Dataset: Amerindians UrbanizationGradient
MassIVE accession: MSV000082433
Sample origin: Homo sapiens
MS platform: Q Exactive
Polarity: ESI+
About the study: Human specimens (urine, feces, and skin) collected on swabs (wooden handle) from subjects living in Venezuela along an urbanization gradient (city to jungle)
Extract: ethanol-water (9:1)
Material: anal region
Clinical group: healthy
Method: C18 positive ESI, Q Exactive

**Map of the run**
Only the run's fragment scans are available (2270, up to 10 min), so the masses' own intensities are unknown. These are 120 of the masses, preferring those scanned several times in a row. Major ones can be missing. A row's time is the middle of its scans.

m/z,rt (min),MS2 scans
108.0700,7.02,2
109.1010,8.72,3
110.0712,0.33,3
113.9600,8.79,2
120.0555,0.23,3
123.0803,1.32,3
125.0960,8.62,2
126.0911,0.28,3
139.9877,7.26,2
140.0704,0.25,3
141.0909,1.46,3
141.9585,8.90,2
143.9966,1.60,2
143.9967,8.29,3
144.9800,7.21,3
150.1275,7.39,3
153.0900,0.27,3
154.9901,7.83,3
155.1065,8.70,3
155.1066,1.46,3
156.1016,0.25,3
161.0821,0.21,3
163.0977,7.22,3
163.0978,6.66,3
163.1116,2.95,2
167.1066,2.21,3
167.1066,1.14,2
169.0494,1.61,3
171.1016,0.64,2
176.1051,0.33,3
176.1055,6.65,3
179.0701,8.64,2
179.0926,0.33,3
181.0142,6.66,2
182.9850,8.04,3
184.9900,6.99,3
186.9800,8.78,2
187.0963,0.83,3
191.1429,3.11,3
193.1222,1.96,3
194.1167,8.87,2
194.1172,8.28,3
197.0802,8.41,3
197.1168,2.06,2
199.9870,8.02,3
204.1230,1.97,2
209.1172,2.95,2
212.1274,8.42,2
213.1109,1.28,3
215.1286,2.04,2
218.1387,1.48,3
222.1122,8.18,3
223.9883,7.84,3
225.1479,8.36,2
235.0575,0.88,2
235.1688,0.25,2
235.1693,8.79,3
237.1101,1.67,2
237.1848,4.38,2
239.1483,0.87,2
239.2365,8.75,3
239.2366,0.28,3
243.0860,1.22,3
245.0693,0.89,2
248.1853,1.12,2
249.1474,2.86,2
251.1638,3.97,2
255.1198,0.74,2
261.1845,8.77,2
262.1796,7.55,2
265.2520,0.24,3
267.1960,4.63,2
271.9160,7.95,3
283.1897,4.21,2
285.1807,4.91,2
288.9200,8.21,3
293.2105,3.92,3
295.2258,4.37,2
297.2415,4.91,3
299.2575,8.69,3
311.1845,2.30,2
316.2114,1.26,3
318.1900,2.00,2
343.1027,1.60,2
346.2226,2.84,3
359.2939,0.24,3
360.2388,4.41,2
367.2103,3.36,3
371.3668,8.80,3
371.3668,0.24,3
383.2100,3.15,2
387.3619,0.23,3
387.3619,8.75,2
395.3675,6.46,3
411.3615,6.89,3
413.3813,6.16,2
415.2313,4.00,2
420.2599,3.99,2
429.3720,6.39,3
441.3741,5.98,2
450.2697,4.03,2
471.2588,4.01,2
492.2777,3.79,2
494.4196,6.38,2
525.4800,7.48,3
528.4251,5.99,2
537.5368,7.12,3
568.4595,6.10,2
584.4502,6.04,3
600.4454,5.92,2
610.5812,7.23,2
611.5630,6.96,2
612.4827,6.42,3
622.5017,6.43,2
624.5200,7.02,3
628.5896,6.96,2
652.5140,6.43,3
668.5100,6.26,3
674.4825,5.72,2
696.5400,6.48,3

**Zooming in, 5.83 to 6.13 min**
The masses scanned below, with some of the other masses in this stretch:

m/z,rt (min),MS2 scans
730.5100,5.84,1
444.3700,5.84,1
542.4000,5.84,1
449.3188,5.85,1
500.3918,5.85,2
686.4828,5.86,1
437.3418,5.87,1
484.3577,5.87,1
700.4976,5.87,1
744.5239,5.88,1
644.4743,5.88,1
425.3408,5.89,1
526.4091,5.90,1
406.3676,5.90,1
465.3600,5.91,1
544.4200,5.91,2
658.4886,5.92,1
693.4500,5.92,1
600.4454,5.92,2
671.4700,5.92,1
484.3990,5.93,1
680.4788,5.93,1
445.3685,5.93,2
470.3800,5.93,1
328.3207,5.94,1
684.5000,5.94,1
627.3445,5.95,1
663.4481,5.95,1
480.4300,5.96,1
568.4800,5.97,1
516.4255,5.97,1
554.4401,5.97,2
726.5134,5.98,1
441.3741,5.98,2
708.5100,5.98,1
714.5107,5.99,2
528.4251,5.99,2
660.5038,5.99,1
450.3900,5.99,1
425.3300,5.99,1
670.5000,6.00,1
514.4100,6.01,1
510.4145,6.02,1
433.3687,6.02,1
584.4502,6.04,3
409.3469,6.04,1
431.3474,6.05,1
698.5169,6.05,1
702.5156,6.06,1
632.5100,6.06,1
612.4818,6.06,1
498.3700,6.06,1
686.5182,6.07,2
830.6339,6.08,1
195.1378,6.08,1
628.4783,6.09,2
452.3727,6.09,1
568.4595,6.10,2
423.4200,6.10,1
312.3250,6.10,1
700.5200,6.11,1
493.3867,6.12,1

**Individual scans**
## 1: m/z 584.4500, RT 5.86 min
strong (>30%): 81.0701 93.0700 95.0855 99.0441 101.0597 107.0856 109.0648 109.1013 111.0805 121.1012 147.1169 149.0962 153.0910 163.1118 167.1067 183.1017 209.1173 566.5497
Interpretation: Composition C33H62NO7+; not identified further. (p = 0.93).
Peak formulas, by exact mass: 209.1173 = C12H17O3+; 183.1017 = C10H15O3+; 167.1067 = C10H15O2+; 163.1118 = C11H15O+; 153.0910 = C9H13O2+; 149.0962 = C10H13O+; 147.1169 = C11H15+; 111.0805 = C7H11O+; 109.1013 = C8H13+; 109.0648 = C7H9O+; 107.0856 = C8H11+; 101.0597 = C5H9O2+; 99.0441 = C5H7O2+; 95.0855 = C7H11+; 93.0700 = C7H9+; 81.0701 = C6H9+

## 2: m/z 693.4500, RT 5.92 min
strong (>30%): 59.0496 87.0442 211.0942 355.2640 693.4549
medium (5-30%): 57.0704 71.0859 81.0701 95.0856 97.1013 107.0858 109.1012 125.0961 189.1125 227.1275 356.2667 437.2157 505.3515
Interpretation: Ion formula probably C37H66NaO10+.
Peak formulas, by exact mass: 693.4549 = precursor; 437.2157 = C21H34NaO8+; 355.2640 = C24H35O2+; 227.1275 = C12H19O4+; 211.0942 = C9H16NaO4+; 189.1125 = C9H17O4+; 109.1012 = C8H13+; 107.0858 = C8H11+; 97.1013 = C7H13+; 95.0856 = C7H11+; 87.0442 = C4H7O2+; 81.0701 = C6H9+; 71.0859 = C5H11+; 59.0496 = C3H7O+; 57.0704 = C4H9+

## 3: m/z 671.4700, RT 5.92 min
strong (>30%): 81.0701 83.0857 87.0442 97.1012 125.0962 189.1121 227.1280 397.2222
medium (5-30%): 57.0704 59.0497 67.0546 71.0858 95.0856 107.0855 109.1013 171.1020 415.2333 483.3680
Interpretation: Ion formula probably C37H67O10+.
Peak formulas, by exact mass: 483.3680 = C28H51O6+ (loss of C9H16O4); 415.2333 = C21H35O8+; 397.2222 = C21H33O7+; 227.1280 = C12H19O4+; 189.1121 = C9H17O4+; 171.1020 = C9H15O3+; 109.1013 = C8H13+; 107.0855 = C8H11+; 97.1012 = C7H13+; 95.0856 = C7H11+; 87.0442 = C4H7O2+; 83.0857 = C6H11+; 81.0701 = C6H9+; 71.0858 = C5H11+; 67.0546 = C5H7+; 59.0497 = C3H7O+; 57.0704 = C4H9+

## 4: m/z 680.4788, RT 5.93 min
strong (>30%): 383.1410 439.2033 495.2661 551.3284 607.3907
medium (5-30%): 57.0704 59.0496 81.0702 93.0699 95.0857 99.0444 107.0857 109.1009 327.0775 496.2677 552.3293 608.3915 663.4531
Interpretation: [M+NH4]+ of C42H63O4P, probably Tris(2,4-di-tert-butylphenyl)phosphate, CC(C)(C)c1ccc(OP(=O)(Oc2ccc(C(C)(C)C)cc2C(C)(C)C)Oc2ccc(C(C)(C)C)cc2C(C)(C)C)c(C(C)(C)C)c1. (p = 0.82). Class: Organic phosphoric acids and derivatives.
Chance of each structure for C42H63O4P [M+NH4]+: Tris(2,4-di-tert-butylphenyl)phosphate, CC(C)(C)c1ccc(OP(=O)(Oc2ccc(C(C)(C)C)cc2C(C)(C)C)Oc2ccc(C(C)(C)C)cc2C(C)(C)C)c(C(C)(C)C)c1, p=0.82; other, p=0.18
Peak formulas, by exact mass: 663.4531 = C42H64O4P+ (loss of NH3); 607.3907 = C38H56O4P+ (loss of C4H11N); 551.3284 = C34H48O4P+ (loss of C8H19N); 495.2661 = C30H40O4P+ (loss of C12H27N); 439.2033 = C26H32O4P+; 383.1410 = C22H24O4P+; 327.0775 = C18H16O4P+; 109.1009 = C8H13+; 107.0857 = C8H11+; 95.0857 = C7H11+; 93.0699 = C7H9+; 81.0702 = C6H9+; 59.0496 = C3H7O+; 57.0704 = C4H9+ (*C(C)(C)C)

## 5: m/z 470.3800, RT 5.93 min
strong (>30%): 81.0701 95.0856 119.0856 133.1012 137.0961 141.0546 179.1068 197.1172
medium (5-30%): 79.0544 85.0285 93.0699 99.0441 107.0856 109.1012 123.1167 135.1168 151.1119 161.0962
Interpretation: Low-mass fragments fit 151.1119 C10H15O+, 135.1168 C10H15+, 123.1167 C9H15+, 119.0856 C9H11+, 109.1012 C8H13+, 107.0856 C8H11+, 99.0441 C5H7O2+, 95.0856 C7H11+, 93.0699 C7H9+, 85.0285 C4H5O2+, 81.0701 C6H9+, 79.0544 C6H7+.

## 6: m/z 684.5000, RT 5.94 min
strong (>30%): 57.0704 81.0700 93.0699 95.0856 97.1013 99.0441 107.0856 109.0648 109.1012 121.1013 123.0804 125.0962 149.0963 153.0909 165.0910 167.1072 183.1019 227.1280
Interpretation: Ranked ion formulas (unconfirmed): C45H66NO4+ 0.13; C38H70NO9+ 0.11. Low-mass fragments fit 149.0963 C10H13O+, 109.1012 C8H13+, 109.0648 C7H9O+, 107.0856 C8H11+, 99.0441 C5H7O2+, 97.1013 C7H13+, 95.0856 C7H11+, 93.0699 C7H9+, 81.0700 C6H9+, 57.0704 C4H9+.

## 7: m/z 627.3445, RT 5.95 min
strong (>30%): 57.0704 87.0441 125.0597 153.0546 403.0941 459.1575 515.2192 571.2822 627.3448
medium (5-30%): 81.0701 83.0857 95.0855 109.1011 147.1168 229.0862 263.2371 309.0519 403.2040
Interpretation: Likely formula C36H51O7P ([M+H]+, ion C36H52O7P+). (p = 0.75).
Peak formulas, by exact mass: 627.3448 = precursor; 571.2822 = C32H44O7P+ (loss of C4H8); 515.2192 = C28H36O7P+ (loss of C8H16); 459.1575 = C24H28O7P+ (loss of C12H24); 403.2040 = C23H32O4P+; 403.0941 = C20H20O7P+; 309.0519 = C14H14O6P+; 263.2371 = C18H31O+; 229.0862 = C14H13O3+; 153.0546 = C8H9O3+; 147.1168 = C11H15+; 125.0597 = C7H9O2+; 109.1011 = C8H13+; 95.0855 = C7H11+; 87.0441 = C4H7O2+; 83.0857 = C6H11+; 81.0701 = C6H9+; 57.0704 = C4H9+

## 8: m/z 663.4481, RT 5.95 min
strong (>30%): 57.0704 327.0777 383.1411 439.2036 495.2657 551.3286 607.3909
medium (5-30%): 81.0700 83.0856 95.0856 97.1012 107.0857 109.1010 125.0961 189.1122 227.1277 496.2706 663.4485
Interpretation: Low-mass fragments fit 109.1010 C8H13+, 107.0857 C8H11+, 97.1012 C7H13+, 95.0856 C7H11+, 83.0856 C6H11+, 81.0700 C6H9+, 57.0704 C4H9+.

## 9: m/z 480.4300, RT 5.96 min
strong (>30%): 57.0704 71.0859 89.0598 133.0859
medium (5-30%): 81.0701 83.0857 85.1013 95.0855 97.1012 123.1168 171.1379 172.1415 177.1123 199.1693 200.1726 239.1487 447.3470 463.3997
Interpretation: Low-mass fragments fit 123.1168 C9H15+, 97.1012 C7H13+, 95.0855 C7H11+, 89.0598 C4H9O2+, 85.1013 C6H13+, 83.0857 C6H11+, 81.0701 C6H9+, 71.0859 C5H11+, 57.0704 C4H9+. Possible markers: 89.0598 (polyethylene glycol unit).

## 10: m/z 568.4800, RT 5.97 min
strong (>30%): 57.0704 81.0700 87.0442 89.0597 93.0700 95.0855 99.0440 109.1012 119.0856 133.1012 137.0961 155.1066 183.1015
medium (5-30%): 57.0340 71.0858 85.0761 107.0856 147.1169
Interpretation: Likely formula C30H62O8 ([M+NH4]+, ion C30H66NO8+). This scan alone may not settle the call. (p = 0.80).
Chance of each structure for C30H62O8 [M+NH4]+: CCCCCCCCCCCCCCCCOCCOCCOCCOCCOCCOCCOCCO, p=0.45; other, p=0.55
Peak formulas, by exact mass: 183.1015 = C10H15O3+; 155.1066 = C9H15O2+; 147.1169 = C11H15+; 137.0961 = C9H13O+; 119.0856 = C9H11+; 109.1012 = C8H13+; 107.0856 = C8H11+; 99.0440 = C5H7O2+; 95.0855 = C7H11+; 93.0700 = C7H9+; 87.0442 = C4H7O2+; 81.0700 = C6H9+; 71.0858 = C5H11+; 57.0704 = C4H9+; 57.0340 = C3H5O+

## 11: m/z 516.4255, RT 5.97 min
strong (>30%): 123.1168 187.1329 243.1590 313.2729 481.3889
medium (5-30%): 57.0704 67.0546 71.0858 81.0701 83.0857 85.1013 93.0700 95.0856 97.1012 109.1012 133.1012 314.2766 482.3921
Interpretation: Ion formula probably C29H58NO6+.
Peak formulas, by exact mass: 481.3889 = C29H53O5+ (loss of H2O + NH3); 313.2729 = C19H37O3+; 243.1590 = C13H23O4+; 187.1329 = C10H19O3+; 123.1168 = C9H15+; 109.1012 = C8H13+; 97.1012 = C7H13+; 95.0856 = C7H11+; 93.0700 = C7H9+; 85.1013 = C6H13+; 83.0857 = C6H11+; 81.0701 = C6H9+; 71.0858 = C5H11+; 67.0546 = C5H7+; 57.0704 = C4H9+

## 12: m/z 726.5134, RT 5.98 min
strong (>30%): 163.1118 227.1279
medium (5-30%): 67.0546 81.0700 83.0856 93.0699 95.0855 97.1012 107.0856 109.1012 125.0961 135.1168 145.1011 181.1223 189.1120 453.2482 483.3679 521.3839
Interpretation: Likely formula C40H68O10 ([M+NH4]+, ion C40H72NO10+). (p = 0.81).
Peak formulas, by exact mass: 521.3839 = C31H53O6+; 483.3679 = C28H51O6+; 453.2482 = C24H37O8+; 227.1279 = C12H19O4+; 189.1120 = C9H17O4+; 181.1223 = C11H17O2+; 163.1118 = C11H15O+; 145.1011 = C11H13+; 135.1168 = C10H15+; 109.1012 = C8H13+; 107.0856 = C8H11+; 97.1012 = C7H13+; 95.0855 = C7H11+; 93.0699 = C7H9+; 83.0856 = C6H11+; 81.0700 = C6H9+; 67.0546 = C5H7+

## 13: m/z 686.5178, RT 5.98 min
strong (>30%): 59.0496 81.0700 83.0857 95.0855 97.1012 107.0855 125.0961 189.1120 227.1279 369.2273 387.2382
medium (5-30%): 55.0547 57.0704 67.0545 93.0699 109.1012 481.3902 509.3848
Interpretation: Ion formula probably C38H72NO9+.
Peak formulas, by exact mass: 509.3848 = C30H53O6+ (loss of C8H19NO3); 481.3902 = C29H53O5+; 387.2382 = C20H35O7+; 369.2273 = C20H33O6+; 227.1279 = C12H19O4+; 189.1120 = C9H17O4+; 109.1012 = C8H13+; 107.0855 = C8H11+; 97.1012 = C7H13+; 95.0855 = C7H11+; 93.0699 = C7H9+; 83.0857 = C6H11+; 81.0700 = C6H9+; 67.0545 = C5H7+; 59.0496 = C3H7O+; 57.0704 = C4H9+; 55.0547 = C4H7+

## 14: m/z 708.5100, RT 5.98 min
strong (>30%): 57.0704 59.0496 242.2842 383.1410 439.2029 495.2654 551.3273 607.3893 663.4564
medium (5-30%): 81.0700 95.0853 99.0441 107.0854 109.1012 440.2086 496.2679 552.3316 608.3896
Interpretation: Low-mass fragments fit 109.1012 C8H13+, 107.0854 C8H11+, 99.0441 C5H7O2+, 95.0853 C7H11+, 81.0700 C6H9+, 59.0496 C3H7O+, 57.0704 C4H9+.

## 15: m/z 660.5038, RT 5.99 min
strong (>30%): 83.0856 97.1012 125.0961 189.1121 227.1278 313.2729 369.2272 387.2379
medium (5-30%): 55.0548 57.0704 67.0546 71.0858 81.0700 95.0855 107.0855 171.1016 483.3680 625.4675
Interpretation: Ion formula probably C36H70NO9+.
Peak formulas, by exact mass: 625.4675 = C36H65O8+ (loss of H2O + NH3); 483.3680 = C28H51O6+ (loss of C8H19NO3); 387.2379 = C20H35O7+; 313.2729 = C19H37O3+; 227.1278 = C12H19O4+; 189.1121 = C9H17O4+; 171.1016 = C9H15O3+; 107.0855 = C8H11+; 97.1012 = C7H13+; 95.0855 = C7H11+; 83.0856 = C6H11+; 81.0700 = C6H9+; 71.0858 = C5H11+; 67.0546 = C5H7+; 57.0704 = C4H9+; 55.0548 = C4H7+

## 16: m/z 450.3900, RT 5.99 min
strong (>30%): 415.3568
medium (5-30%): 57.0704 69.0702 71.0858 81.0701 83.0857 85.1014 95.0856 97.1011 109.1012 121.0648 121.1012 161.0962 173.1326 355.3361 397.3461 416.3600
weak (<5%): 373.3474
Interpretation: Low-mass fragments fit 173.1326 C13H17+, 109.1012 C8H13+, 97.1011 C7H13+, 95.0856 C7H11+, 85.1014 C6H13+, 83.0857 C6H11+, 81.0701 C6H9+, 71.0858 C5H11+, 69.0702 C5H9+, 57.0704 C4H9+.

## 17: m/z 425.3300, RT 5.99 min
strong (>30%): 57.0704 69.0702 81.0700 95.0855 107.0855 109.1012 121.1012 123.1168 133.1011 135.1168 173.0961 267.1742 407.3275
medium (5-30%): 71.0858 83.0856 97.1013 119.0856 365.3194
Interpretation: Low-mass fragments fit 135.1168 C10H15+, 123.1168 C9H15+, 119.0856 C9H11+, 109.1012 C8H13+, 107.0855 C8H11+, 97.1013 C7H13+, 95.0855 C7H11+, 83.0856 C6H11+, 81.0700 C6H9+, 71.0858 C5H11+, 69.0702 C5H9+, 57.0704 C4H9+.

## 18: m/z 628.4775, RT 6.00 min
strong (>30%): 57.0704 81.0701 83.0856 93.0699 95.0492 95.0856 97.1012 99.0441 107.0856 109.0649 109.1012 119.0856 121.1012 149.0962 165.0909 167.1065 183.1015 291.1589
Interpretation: Ion formula probably C35H66NO8+. (p = 0.64).
Peak formulas, by exact mass: 291.1589 = C17H23O4+; 183.1015 = C10H15O3+; 167.1065 = C10H15O2+; 165.0909 = C10H13O2+; 149.0962 = C10H13O+; 119.0856 = C9H11+; 109.1012 = C8H13+; 109.0649 = C7H9O+; 107.0856 = C8H11+; 99.0441 = C5H7O2+; 97.1012 = C7H13+; 95.0856 = C7H11+; 95.0492 = C6H7O+; 93.0699 = C7H9+; 83.0856 = C6H11+; 81.0701 = C6H9+; 57.0704 = C4H9+

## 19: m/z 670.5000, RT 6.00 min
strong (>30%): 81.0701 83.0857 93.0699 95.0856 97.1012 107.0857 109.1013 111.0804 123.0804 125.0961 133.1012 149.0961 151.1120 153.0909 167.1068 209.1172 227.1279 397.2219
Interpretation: Ranked ion formulas (unconfirmed): C34H73NO9P+ 0.14; C41H68NO6+ 0.09. Low-mass fragments fit 151.1120 C10H15O+, 149.0961 C10H13O+, 109.1013 C8H13+, 107.0857 C8H11+, 97.1012 C7H13+, 95.0856 C7H11+, 93.0699 C7H9+, 83.0857 C6H11+, 81.0701 C6H9+.

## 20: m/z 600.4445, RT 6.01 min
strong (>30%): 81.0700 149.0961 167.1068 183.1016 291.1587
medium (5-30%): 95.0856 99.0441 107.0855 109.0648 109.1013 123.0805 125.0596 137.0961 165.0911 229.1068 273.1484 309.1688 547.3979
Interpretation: Likely formula C33H58O8 ([M+NH4]+, ion C33H62NO8+). (p = 0.97).
Peak formulas, by exact mass: 547.3979 = C33H55O6+ (loss of 2 H2O + NH3); 309.1688 = C17H25O5+; 291.1587 = C17H23O4+; 273.1484 = C17H21O3+; 229.1068 = C11H17O5+; 183.1016 = C10H15O3+; 167.1068 = C10H15O2+; 165.0911 = C10H13O2+; 149.0961 = C10H13O+; 137.0961 = C9H13O+; 125.0596 = C7H9O2+; 109.1013 = C8H13+; 109.0648 = C7H9O+; 107.0855 = C8H11+; 99.0441 = C5H7O2+; 95.0856 = C7H11+; 81.0700 = C6H9+

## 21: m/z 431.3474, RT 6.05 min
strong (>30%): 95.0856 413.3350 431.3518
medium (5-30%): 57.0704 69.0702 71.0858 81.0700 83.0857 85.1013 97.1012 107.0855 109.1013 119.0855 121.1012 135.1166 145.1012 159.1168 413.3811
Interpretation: Low-mass fragments fit 159.1168 C12H15+, 145.1012 C11H13+, 135.1166 C10H15+, 119.0855 C9H11+, 109.1013 C8H13+, 107.0855 C8H11+, 97.1012 C7H13+, 95.0856 C7H11+, 85.1013 C6H13+, 83.0857 C6H11+, 81.0700 C6H9+, 71.0858 C5H11+, 69.0702 C5H9+, 57.0704 C4H9+.

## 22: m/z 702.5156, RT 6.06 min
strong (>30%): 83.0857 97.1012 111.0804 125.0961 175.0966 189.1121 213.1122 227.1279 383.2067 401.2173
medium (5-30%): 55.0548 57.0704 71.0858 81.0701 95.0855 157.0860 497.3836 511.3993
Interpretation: Ion formula probably C38H72NO10+.
Peak formulas, by exact mass: 511.3993 = C30H55O6+ (loss of C8H17NO4); 497.3836 = C29H53O6+; 401.2173 = C20H33O8+; 383.2067 = C20H31O7+; 227.1279 = C12H19O4+; 213.1122 = C11H17O4+; 189.1121 = C9H17O4+; 175.0966 = C8H15O4+; 157.0860 = C8H13O3+; 111.0804 = C7H11O+; 97.1012 = C7H13+; 95.0855 = C7H11+; 83.0857 = C6H11+; 81.0701 = C6H9+; 71.0858 = C5H11+; 57.0704 = C4H9+; 55.0548 = C4H7+

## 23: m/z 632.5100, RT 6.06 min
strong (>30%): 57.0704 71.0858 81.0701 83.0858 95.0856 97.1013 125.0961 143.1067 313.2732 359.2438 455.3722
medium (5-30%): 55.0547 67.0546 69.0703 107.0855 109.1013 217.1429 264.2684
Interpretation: Composition C35H70NO8+; not identified further. (p = 1.00).
Peak formulas, by exact mass: 455.3722 = C27H51O5+ (loss of C8H19NO3); 359.2438 = C19H35O6+; 313.2732 = C19H37O3+; 264.2684 = C18H34N+; 217.1429 = C11H21O4+; 143.1067 = C8H15O2+; 109.1013 = C8H13+; 107.0855 = C8H11+; 97.1013 = C7H13+; 95.0856 = C7H11+; 83.0858 = C6H11+; 81.0701 = C6H9+; 71.0858 = C5H11+; 69.0703 = C5H9+; 67.0546 = C5H7+; 57.0704 = C4H9+; 55.0547 = C4H7+

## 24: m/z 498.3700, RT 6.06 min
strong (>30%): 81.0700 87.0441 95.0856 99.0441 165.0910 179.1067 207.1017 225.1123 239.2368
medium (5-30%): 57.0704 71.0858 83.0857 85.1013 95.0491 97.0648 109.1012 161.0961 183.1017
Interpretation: Ranked ion formulas (unconfirmed): C28H53NO4P+ 0.30. Low-mass fragments fit 109.1012 C8H13+, 99.0441 C5H7O2+, 95.0856 C7H11+, 87.0441 C4H7O2+, 85.1013 C6H13+, 83.0857 C6H11+, 81.0700 C6H9+, 71.0858 C5H11+, 57.0704 C4H9+.

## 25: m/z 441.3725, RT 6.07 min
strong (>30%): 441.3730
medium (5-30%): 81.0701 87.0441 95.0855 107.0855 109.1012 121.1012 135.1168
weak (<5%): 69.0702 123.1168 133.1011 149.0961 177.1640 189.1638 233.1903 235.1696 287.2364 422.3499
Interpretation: Tentative: 11-oxo-alpha-amyrin (C30H48O2, [M+H]+), CC1CCC2(C)CCC3(C)C(=CC(=O)C4C5(C)CCC(O)C(C)(C)C5CCC43C)C2C1C, or a close isomer. Belongs to Lipids and lipid-like molecules / Prenol lipids.
Peak formulas, by exact mass: 441.3730 = precursor; 287.2364 = C20H31O+ (loss of C10H18O); 235.1696 = C15H23O2+; 233.1903 = C16H25O+; 189.1638 = C14H21+; 177.1640 = C13H21+; 149.0961 = C10H13O+; 135.1168 = C10H15+; 123.1168 = C9H15+; 109.1012 = C8H13+; 107.0855 = C8H11+; 95.0855 = C7H11+; 81.0701 = C6H9+; 69.0702 = C5H9+

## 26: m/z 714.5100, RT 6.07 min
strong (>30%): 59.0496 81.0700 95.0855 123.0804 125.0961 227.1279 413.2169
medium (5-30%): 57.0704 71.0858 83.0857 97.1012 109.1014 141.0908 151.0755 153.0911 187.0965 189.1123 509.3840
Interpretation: Ion formula probably C39H72NO10+.
Peak formulas, by exact mass: 509.3840 = C30H53O6+; 413.2169 = C21H33O8+; 227.1279 = C12H19O4+; 189.1123 = C9H17O4+; 187.0965 = C9H15O4+; 153.0911 = C9H13O2+; 151.0755 = C9H11O2+; 141.0908 = C8H13O2+; 109.1014 = C8H13+; 97.1012 = C7H13+; 95.0855 = C7H11+; 83.0857 = C6H11+; 81.0700 = C6H9+; 71.0858 = C5H11+; 59.0496 = C3H7O+; 57.0704 = C4H9+

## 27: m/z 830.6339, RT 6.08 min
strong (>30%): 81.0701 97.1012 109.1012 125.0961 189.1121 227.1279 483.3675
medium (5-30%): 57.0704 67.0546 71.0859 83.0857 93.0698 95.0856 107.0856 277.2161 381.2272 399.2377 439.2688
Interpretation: Likely formula C46H84O11 ([M+NH4]+, ion C46H88NO11+). (p = 0.81).
Peak formulas, by exact mass: 483.3675 = C28H51O6+; 439.2688 = C24H39O7+; 399.2377 = C21H35O7+; 381.2272 = C21H33O6+; 277.2161 = C18H29O2+; 227.1279 = C12H19O4+; 189.1121 = C9H17O4+; 109.1012 = C8H13+; 107.0856 = C8H11+; 97.1012 = C7H13+; 95.0856 = C7H11+; 93.0698 = C7H9+; 83.0857 = C6H11+; 81.0701 = C6H9+; 71.0859 = C5H11+; 67.0546 = C5H7+; 57.0704 = C4H9+

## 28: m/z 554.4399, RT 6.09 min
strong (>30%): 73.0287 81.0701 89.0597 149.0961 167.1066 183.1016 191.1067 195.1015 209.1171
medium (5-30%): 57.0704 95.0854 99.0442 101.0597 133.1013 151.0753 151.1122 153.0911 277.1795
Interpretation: Ion formula probably C32H60NO6+. Another ion of the same compound would help confirm this. (p = 0.74).
Peak formulas, by exact mass: 277.1795 = C17H25O3+; 209.1171 = C12H17O3+; 195.1015 = C11H15O3+; 191.1067 = C12H15O2+; 183.1016 = C10H15O3+; 167.1066 = C10H15O2+; 153.0911 = C9H13O2+; 151.1122 = C10H15O+; 151.0753 = C9H11O2+; 149.0961 = C10H13O+; 101.0597 = C5H9O2+; 99.0442 = C5H7O2+; 95.0854 = C7H11+; 81.0701 = C6H9+; 73.0287 = C3H5O2+; 57.0704 = C4H9+

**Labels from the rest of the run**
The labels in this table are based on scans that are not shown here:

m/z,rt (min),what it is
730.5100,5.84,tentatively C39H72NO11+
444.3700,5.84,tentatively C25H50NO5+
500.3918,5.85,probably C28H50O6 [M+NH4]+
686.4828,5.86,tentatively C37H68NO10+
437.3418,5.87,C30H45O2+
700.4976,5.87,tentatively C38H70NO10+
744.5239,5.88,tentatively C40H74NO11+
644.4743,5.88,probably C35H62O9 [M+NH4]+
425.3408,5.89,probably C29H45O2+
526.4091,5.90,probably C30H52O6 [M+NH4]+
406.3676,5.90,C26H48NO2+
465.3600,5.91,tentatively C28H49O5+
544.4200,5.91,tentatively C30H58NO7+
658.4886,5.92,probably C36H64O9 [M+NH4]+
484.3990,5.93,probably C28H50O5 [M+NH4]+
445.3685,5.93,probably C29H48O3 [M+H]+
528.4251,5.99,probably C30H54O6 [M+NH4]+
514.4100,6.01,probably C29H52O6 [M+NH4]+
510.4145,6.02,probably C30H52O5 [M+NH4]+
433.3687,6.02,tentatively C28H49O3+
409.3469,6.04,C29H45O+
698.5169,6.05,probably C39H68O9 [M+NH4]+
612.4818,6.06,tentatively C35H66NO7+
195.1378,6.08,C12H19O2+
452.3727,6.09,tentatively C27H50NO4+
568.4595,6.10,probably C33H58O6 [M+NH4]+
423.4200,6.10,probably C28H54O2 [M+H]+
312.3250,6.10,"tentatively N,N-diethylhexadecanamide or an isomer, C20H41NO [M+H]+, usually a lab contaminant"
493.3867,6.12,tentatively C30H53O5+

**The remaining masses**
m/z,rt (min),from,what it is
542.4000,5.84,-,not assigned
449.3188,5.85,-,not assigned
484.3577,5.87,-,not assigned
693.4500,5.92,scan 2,tentatively C37H66NaO10+
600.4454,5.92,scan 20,probably C33H58O8 [M+NH4]+
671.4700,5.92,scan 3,tentatively C37H67O10+
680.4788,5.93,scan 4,"likely Tris(2,4-di-tert-butylphenyl)phosphate, C42H63O4P [M+NH4]+, usually a lab contaminant"
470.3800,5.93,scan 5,not assigned
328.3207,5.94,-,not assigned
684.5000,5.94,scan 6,not assigned
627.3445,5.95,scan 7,probably C36H51O7P [M+H]+
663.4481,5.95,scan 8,not assigned
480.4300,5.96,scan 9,not assigned
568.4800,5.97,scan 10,probably C30H62O8 [M+NH4]+
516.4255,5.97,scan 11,tentatively C29H58NO6+
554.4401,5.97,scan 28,tentatively C32H60NO6+
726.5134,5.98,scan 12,probably C40H68O10 [M+NH4]+
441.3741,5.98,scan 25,"tentatively 11-oxo-alpha-amyrin or an isomer, C30H48O2 [M+H]+"
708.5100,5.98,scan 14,not assigned
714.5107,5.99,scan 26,tentatively C39H72NO10+
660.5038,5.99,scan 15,tentatively C36H70NO9+
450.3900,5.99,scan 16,not assigned
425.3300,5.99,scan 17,not assigned
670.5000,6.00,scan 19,not assigned
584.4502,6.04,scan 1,C33H62NO7+
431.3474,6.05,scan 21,not assigned
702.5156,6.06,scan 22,tentatively C38H72NO10+
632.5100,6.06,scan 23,C35H70NO8+
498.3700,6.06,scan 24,not assigned
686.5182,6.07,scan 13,tentatively C38H72NO9+
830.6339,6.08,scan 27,probably C46H84O11 [M+NH4]+
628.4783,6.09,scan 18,tentatively C35H66NO8+
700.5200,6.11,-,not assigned